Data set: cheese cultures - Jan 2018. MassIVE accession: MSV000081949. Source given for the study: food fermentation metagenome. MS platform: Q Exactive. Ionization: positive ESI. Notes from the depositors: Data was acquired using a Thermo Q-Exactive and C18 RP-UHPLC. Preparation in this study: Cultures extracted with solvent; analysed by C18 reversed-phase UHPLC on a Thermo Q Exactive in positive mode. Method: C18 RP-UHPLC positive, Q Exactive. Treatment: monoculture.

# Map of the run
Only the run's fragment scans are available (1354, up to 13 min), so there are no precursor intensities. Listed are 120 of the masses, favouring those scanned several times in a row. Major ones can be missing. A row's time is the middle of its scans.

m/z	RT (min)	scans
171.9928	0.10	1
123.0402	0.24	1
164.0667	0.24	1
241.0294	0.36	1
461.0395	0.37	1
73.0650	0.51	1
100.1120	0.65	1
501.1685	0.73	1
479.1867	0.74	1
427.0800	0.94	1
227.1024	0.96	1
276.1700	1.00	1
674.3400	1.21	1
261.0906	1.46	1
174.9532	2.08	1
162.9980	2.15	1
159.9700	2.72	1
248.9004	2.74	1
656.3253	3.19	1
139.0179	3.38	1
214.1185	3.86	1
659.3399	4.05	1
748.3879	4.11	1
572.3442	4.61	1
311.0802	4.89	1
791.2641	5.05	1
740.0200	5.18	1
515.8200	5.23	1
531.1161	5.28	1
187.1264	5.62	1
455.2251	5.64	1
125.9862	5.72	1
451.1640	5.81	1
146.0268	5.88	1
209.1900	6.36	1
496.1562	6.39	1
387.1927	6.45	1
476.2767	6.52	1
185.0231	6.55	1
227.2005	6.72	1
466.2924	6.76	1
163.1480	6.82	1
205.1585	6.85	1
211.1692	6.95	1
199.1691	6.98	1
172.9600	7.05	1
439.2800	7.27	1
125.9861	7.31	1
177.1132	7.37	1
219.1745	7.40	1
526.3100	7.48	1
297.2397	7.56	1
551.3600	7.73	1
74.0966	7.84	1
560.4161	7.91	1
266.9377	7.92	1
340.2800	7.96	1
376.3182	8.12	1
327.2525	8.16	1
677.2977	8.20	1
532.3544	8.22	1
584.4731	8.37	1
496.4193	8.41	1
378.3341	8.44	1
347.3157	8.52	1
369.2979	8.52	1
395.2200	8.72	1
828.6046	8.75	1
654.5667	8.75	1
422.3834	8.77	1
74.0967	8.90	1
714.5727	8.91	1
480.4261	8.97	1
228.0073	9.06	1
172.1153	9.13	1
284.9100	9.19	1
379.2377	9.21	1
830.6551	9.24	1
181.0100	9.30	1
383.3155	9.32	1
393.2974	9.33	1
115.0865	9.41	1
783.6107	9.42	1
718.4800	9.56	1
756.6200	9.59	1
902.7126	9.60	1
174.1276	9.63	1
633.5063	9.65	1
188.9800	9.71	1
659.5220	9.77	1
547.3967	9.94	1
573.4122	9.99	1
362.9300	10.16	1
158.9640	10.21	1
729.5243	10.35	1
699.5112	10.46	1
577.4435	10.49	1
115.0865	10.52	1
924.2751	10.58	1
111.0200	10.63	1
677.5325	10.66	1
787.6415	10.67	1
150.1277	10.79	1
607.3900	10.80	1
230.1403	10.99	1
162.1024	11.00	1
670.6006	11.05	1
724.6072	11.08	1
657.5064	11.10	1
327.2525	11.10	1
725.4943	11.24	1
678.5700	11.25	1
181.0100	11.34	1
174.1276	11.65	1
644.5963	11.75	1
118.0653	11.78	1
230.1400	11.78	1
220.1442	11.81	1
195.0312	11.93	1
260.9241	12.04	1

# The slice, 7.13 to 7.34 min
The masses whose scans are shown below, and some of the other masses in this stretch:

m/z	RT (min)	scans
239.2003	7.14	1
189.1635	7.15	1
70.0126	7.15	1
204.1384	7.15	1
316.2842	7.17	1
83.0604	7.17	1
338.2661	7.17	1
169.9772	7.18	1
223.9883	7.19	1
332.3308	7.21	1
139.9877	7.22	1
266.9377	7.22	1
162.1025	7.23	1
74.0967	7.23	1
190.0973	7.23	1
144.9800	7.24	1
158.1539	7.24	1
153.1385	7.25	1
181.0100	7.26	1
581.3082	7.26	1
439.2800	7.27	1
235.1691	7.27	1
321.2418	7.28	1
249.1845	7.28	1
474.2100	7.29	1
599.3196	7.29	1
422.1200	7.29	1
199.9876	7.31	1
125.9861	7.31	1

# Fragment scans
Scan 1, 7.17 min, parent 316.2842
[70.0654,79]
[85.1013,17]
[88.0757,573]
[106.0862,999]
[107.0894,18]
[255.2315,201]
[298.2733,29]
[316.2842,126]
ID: [M+H]+ of C18H37NO3; probably N,N-bis(2-hydroxyethyl)tetradecanamide, CCCCCCCCCCCCCC(=O)N(CCO)CCO or a near isomer. Estimated probability 0.73. Class: Fatty Acyls.
Assigned peaks: 316.2842: C18H38NO3+ precursor | 255.2315: C16H31O2+ | 106.0862: C4H12NO2+ | 88.0757: C4H10NO+ | 70.0654: C4H8N+

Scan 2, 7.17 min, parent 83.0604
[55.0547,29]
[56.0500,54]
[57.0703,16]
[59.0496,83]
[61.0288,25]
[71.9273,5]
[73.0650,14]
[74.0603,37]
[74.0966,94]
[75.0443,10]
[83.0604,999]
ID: Best ion formula, uncertain: C4H7N2+.

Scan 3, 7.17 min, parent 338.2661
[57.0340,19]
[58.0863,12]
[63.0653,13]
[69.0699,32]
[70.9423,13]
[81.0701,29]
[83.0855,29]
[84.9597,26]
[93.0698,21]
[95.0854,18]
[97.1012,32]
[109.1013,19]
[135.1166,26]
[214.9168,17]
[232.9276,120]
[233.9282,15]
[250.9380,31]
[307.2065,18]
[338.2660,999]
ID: Comes out with scan 1, and the two masses fit one molecule, C18H37NO3, as [M+H]+ there and [M+Na]+ here. That would make the ion C18H37NNaO3+.

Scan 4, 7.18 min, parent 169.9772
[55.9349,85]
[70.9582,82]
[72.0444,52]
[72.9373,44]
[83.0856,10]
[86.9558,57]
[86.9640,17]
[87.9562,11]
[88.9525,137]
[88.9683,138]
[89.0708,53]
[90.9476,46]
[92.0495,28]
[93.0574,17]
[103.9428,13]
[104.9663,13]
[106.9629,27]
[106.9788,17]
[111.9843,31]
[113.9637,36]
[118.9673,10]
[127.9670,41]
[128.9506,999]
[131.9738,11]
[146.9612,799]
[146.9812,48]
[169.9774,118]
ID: Likely inorganic or metal-containing ion. Estimated probability 0.80.

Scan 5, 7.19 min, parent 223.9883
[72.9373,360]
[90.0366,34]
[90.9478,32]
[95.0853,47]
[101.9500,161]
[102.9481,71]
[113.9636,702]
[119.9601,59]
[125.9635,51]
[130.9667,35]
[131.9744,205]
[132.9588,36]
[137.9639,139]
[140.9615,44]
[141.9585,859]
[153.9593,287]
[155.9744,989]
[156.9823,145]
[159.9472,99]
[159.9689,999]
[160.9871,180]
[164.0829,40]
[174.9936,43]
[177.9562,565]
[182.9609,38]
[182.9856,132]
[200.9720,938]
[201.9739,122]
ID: Likely inorganic or metal-containing ion. Estimated probability 0.80.

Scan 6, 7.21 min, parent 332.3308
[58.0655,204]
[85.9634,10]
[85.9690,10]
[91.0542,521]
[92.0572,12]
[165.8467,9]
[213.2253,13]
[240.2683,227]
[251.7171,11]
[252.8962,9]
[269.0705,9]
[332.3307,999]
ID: The ion is C23H42N+. Estimated probability 1.00.
Assigned peaks: 332.3307: C23H42N+ precursor | 240.2683: C16H34N+ | 91.0542: C7H7+ | 58.0655: C3H8N+

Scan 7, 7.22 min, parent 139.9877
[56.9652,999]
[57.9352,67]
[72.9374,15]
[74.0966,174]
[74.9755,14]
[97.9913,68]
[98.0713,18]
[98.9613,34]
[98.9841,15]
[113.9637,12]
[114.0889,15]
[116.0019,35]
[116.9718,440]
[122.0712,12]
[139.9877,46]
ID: Likely inorganic or metal-containing ion. Estimated probability 0.80.

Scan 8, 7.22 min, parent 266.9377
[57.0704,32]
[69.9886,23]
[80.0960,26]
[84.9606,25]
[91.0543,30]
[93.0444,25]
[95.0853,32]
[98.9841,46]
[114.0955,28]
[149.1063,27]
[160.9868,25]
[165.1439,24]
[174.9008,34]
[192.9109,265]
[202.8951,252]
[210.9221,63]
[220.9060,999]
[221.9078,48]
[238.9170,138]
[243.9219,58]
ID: Likely inorganic or metal-containing ion. Estimated probability 0.80.

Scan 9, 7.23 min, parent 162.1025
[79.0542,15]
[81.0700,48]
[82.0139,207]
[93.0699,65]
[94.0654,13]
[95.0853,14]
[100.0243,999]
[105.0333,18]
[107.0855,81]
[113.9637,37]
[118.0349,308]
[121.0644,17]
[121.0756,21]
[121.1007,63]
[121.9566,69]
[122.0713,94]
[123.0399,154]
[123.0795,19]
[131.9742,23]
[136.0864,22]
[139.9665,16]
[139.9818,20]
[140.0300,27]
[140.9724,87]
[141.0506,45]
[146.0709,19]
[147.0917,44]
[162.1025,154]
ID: Best ion formula, uncertain: C9H12N3+. The call may need more than this one scan. Much of the strong signal is not assigned to this ion.

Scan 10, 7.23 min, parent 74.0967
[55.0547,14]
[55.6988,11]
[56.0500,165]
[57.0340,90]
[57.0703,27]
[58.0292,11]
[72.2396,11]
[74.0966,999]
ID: Best ion formula, uncertain: C4H12N+.

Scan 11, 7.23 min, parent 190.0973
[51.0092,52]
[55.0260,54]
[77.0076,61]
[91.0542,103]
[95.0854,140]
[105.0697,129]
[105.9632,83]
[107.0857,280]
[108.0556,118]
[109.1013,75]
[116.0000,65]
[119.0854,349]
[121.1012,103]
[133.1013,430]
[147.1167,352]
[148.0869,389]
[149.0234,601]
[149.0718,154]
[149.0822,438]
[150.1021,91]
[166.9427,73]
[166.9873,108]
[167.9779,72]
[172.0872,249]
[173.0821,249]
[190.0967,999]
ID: Best ion formula, uncertain: C10H12N3O+. This scan alone may not settle the call.

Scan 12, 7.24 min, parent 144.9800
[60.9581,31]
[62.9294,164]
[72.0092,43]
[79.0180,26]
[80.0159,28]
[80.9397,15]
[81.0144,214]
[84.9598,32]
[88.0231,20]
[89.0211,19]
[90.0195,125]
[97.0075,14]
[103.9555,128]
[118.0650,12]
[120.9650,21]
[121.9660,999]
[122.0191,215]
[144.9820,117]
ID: Likely inorganic or metal-containing ion. This scan alone may not settle the call. Estimated probability 0.78.

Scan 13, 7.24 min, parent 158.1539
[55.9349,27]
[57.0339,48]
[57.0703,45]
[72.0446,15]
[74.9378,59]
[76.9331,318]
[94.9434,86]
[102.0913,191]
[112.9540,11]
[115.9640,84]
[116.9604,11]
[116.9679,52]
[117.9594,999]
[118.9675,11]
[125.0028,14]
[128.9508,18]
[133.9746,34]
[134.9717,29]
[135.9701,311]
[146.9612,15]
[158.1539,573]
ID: Best ion formula, uncertain: C9H20NO+. Much of the strong signal is not assigned to this ion.

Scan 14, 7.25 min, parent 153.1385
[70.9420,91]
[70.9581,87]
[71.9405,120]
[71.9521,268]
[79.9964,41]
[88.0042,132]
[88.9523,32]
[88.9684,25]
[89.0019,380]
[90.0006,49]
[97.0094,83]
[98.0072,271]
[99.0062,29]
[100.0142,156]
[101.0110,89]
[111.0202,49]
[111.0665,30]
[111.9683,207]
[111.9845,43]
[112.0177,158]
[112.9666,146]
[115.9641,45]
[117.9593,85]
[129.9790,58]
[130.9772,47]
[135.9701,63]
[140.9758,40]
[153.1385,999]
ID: Best ion formula, uncertain: C9H17N2+. Another ion of the same compound would help confirm this. Much of the strong signal is not assigned to this ion.

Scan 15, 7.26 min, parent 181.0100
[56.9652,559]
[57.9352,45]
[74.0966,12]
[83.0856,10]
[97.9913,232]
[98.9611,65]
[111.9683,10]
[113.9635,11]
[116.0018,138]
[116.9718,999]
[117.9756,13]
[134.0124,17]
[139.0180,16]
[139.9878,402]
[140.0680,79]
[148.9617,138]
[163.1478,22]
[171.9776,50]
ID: Likely inorganic or metal-containing ion. Estimated probability 0.80.

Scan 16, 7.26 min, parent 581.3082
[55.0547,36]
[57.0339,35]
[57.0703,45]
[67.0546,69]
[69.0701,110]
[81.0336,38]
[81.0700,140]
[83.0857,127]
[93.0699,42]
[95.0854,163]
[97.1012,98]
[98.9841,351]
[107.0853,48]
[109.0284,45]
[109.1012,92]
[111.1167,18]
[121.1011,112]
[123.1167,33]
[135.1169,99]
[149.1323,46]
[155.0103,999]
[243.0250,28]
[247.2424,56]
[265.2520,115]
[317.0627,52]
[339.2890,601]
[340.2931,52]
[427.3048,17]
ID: A weak lead: LPI 18:1, C27H51O12P, [M+H-H2O]+. Estimated probability 0.54.
Assigned peaks: 339.2890: C21H39O3+ | 317.0627: C9H18O10P+ | 265.2520: C18H33O+ | 247.2424: C18H31+ | 155.0103: C3H8O5P+ | 149.1323: C11H17+ | 135.1169: C10H15+ | 121.1011: C9H13+ | 109.1012: C8H13+ | 109.0284: C6H5O2+ | 107.0853: C8H11+ | 98.9841: H4O4P+ | 97.1012: C7H13+ | 95.0854: C7H11+ | 93.0699: C7H9+ | 83.0857: C6H11+ | 81.0700: C6H9+ | 69.0701: C5H9+ | 67.0546: C5H7+ | 57.0703: C4H9+

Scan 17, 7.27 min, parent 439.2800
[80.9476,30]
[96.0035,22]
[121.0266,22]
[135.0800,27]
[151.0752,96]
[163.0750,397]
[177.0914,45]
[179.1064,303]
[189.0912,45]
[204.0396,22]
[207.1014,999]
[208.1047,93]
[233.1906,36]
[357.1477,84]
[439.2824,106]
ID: Formula candidates: C23H39N2O6+, score 0.69. Under C23H39N2O6+: peaks explained: 207.1014 C12H15O3+, 189.0912 C12H13O2+, 179.1064 C11H15O2+, 177.0914 C11H13O2+, 163.0750 C10H11O2+, 151.0752 C9H11O2+. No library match.

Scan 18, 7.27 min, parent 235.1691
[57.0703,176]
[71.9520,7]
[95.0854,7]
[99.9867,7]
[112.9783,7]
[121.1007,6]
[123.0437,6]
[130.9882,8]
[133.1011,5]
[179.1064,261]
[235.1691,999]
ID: [M+H]+ of C15H22O2, probably 3,5-Ditert-butyl-4-hydroxybenzaldehyde, CC(C)(C)c1cc(C=O)cc(C(C)(C)C)c1O. Estimated probability 0.88.
Chance of each structure for C15H22O2 [M+H]+: 88% 3,5-Ditert-butyl-4-hydroxybenzaldehyde, CC(C)(C)c1cc(C=O)cc(C(C)(C)C)c1O | 6% 3,5-Di-tert-butylsalicylaldehyde, CC(C)(C)c1cc(C=O)c(O)c(C(C)(C)C)c1 | 6% none of these
Assigned peaks: 235.1691: C15H23O2+ precursor | 179.1064: C11H15O2+ (*c1cc(C=O)cc(C(C)(C)C)c1O) | 57.0703: C4H9+ (*C(C)(C)C)

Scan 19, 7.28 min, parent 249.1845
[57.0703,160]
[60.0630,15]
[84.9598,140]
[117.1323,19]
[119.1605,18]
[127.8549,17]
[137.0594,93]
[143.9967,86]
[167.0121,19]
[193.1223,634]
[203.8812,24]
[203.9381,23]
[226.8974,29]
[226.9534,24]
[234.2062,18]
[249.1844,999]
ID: [M+H]+ of C16H24O2, probably 3',5'-Bis(tert-butyl)-4'-hydroxyacetophenone, CC(=O)c1cc(C(C)(C)C)c(O)c(C(C)(C)C)c1. Estimated probability 0.77.
Chance of each structure for C16H24O2 [M+H]+: 77% 3',5'-Bis(tert-butyl)-4'-hydroxyacetophenone, CC(=O)c1cc(C(C)(C)C)c(O)c(C(C)(C)C)c1 | 5% 1-(3,5-dibutyl-4-hydroxyphenyl)ethanone, CCCCc1cc(C(C)=O)cc(CCCC)c1O | 18% none of these
Assigned peaks: 249.1844: C16H25O2+ precursor | 193.1223: C12H17O2+ (*c1cc(C(C)=O)cc(C(C)(C)C)c1O) | 137.0594: C8H9O2+ | 57.0703: C4H9+ (*C(C)(C)C)

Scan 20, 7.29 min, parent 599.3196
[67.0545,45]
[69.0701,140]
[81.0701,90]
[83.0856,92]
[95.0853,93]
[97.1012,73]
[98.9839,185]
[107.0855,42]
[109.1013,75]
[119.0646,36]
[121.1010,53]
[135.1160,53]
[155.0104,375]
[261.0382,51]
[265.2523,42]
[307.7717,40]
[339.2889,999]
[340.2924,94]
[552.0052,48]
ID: Comes out with scan 16, and together they fit one molecule, C27H51O12P, as [M+H-H2O]+ there and [M+H]+ here. [M+H]+ of LPI 18:1, C27H51O12P. Estimated probability 0.95.
Assigned peaks: 339.2889: C21H39O3+ | 265.2523: C18H33O+ | 261.0382: C13H9O6+ | 155.0104: C3H8O5P+ | 135.1160: C10H15+ | 121.1010: C9H13+ | 109.1013: C8H13+ | 107.0855: C8H11+ | 98.9839: H4O4P+ | 97.1012: C7H13+ | 95.0853: C7H11+ | 83.0856: C6H11+ | 81.0701: C6H9+ | 69.0701: C5H9+ | 67.0545: C5H7+

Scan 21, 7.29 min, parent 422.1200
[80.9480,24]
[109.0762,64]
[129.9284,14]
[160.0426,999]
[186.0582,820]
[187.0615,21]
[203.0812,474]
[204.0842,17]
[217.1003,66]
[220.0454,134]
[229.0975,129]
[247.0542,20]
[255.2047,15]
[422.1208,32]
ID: Formula candidates: C19H24N3O4S2+, score 0.83. Top candidate: [M+H]+ of C19H23N3O4S2. Under C19H24N3O4S2+: assigned ions: 229.0975 C13H13N2O2+, 220.0454 C8H14NO2S2+, 203.0812 C11H11N2O2+, 186.0582 C8H12NO2S+, 160.0426 C6H10NO2S+, 109.0762 C6H9N2+. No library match.

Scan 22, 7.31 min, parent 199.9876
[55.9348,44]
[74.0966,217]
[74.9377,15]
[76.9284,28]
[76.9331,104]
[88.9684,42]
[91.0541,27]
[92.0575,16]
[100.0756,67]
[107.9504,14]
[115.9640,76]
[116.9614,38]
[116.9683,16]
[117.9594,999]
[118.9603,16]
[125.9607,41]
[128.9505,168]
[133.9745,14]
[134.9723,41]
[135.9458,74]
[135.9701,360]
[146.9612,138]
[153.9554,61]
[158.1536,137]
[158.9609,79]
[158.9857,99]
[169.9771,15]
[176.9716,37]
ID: Likely inorganic or metal-containing ion. Estimated probability 0.80.

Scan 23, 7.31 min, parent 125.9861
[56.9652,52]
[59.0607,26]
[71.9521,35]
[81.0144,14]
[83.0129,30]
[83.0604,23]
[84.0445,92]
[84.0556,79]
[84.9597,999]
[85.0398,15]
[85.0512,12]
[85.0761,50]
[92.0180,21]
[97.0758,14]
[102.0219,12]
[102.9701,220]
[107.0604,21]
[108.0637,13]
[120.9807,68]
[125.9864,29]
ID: Reads as calcium adduct ion (CaC3H4NO2+). Estimated probability 0.65.

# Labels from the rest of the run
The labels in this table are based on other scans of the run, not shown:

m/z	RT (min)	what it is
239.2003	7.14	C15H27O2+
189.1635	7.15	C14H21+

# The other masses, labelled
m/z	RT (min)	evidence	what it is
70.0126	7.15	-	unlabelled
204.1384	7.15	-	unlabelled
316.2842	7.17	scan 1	likely N,N-bis(2-hydroxyethyl)tetradecanamide or an isomer, C18H37NO3 [M+H]+, usually a lab contaminant
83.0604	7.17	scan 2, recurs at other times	tentatively C4H7N2+ (perhaps background, or a peak's tail)
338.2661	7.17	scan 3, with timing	probably [M+Na]+ of the molecule that gives 316.2842 (likely N,N-bis(2-hydroxyethyl)tetradecanamide or an isomer), usually a lab contaminant
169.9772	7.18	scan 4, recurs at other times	probably an inorganic or metal-containing ion (perhaps background, or a peak's tail)
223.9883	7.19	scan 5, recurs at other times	probably an inorganic or metal-containing ion (perhaps background, or a peak's tail)
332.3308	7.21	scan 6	C23H42N+
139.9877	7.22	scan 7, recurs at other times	probably an inorganic or metal-containing ion (perhaps background, or a peak's tail)
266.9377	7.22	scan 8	probably an inorganic or metal-containing ion
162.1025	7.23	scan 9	tentatively C9H12N3+ (the spectrum may be mixed)
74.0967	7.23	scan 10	tentatively C4H12N+
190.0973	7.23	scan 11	tentatively C10H12N3O+
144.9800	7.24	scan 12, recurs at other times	probably an inorganic or metal-containing ion (perhaps background, or a peak's tail)
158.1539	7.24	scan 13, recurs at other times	tentatively C9H20NO+ (the spectrum may be mixed) (perhaps background, or a peak's tail)
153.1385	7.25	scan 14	tentatively C9H17N2+ (the spectrum may be mixed)
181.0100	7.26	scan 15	probably an inorganic or metal-containing ion
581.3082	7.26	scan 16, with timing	probably [M+H-H2O]+ of the molecule that gives 599.3196 (LPI 18:1)
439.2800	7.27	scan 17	unlabelled
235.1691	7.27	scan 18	likely 3,5-Ditert-butyl-4-hydroxybenzaldehyde, C15H22O2 [M+H]+, usually a lab contaminant
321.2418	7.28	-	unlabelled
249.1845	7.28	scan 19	likely 3',5'-Bis(tert-butyl)-4'-hydroxyacetophenone, C16H24O2 [M+H]+, usually a lab contaminant
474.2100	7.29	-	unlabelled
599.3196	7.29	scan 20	LPI 18:1, C27H51O12P [M+H]+
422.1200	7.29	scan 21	unlabelled
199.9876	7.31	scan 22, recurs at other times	probably an inorganic or metal-containing ion (perhaps background, or a peak's tail)
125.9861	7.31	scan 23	probably a calcium adduct ion

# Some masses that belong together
- At 7.17 min, 2 masses probably come from one molecule, likely N,N-bis(2-hydroxyethyl)tetradecanamide or an isomer (C18H37NO3), usually a lab contaminant: 316.2842 [M+H]+ and 338.2661 [M+Na]+.
- At 7.29 min, 2 masses probably come from one molecule, LPI 18:1 (C27H51O12P): 599.3196 [M+H]+ and 581.3082 [M+H-H2O]+.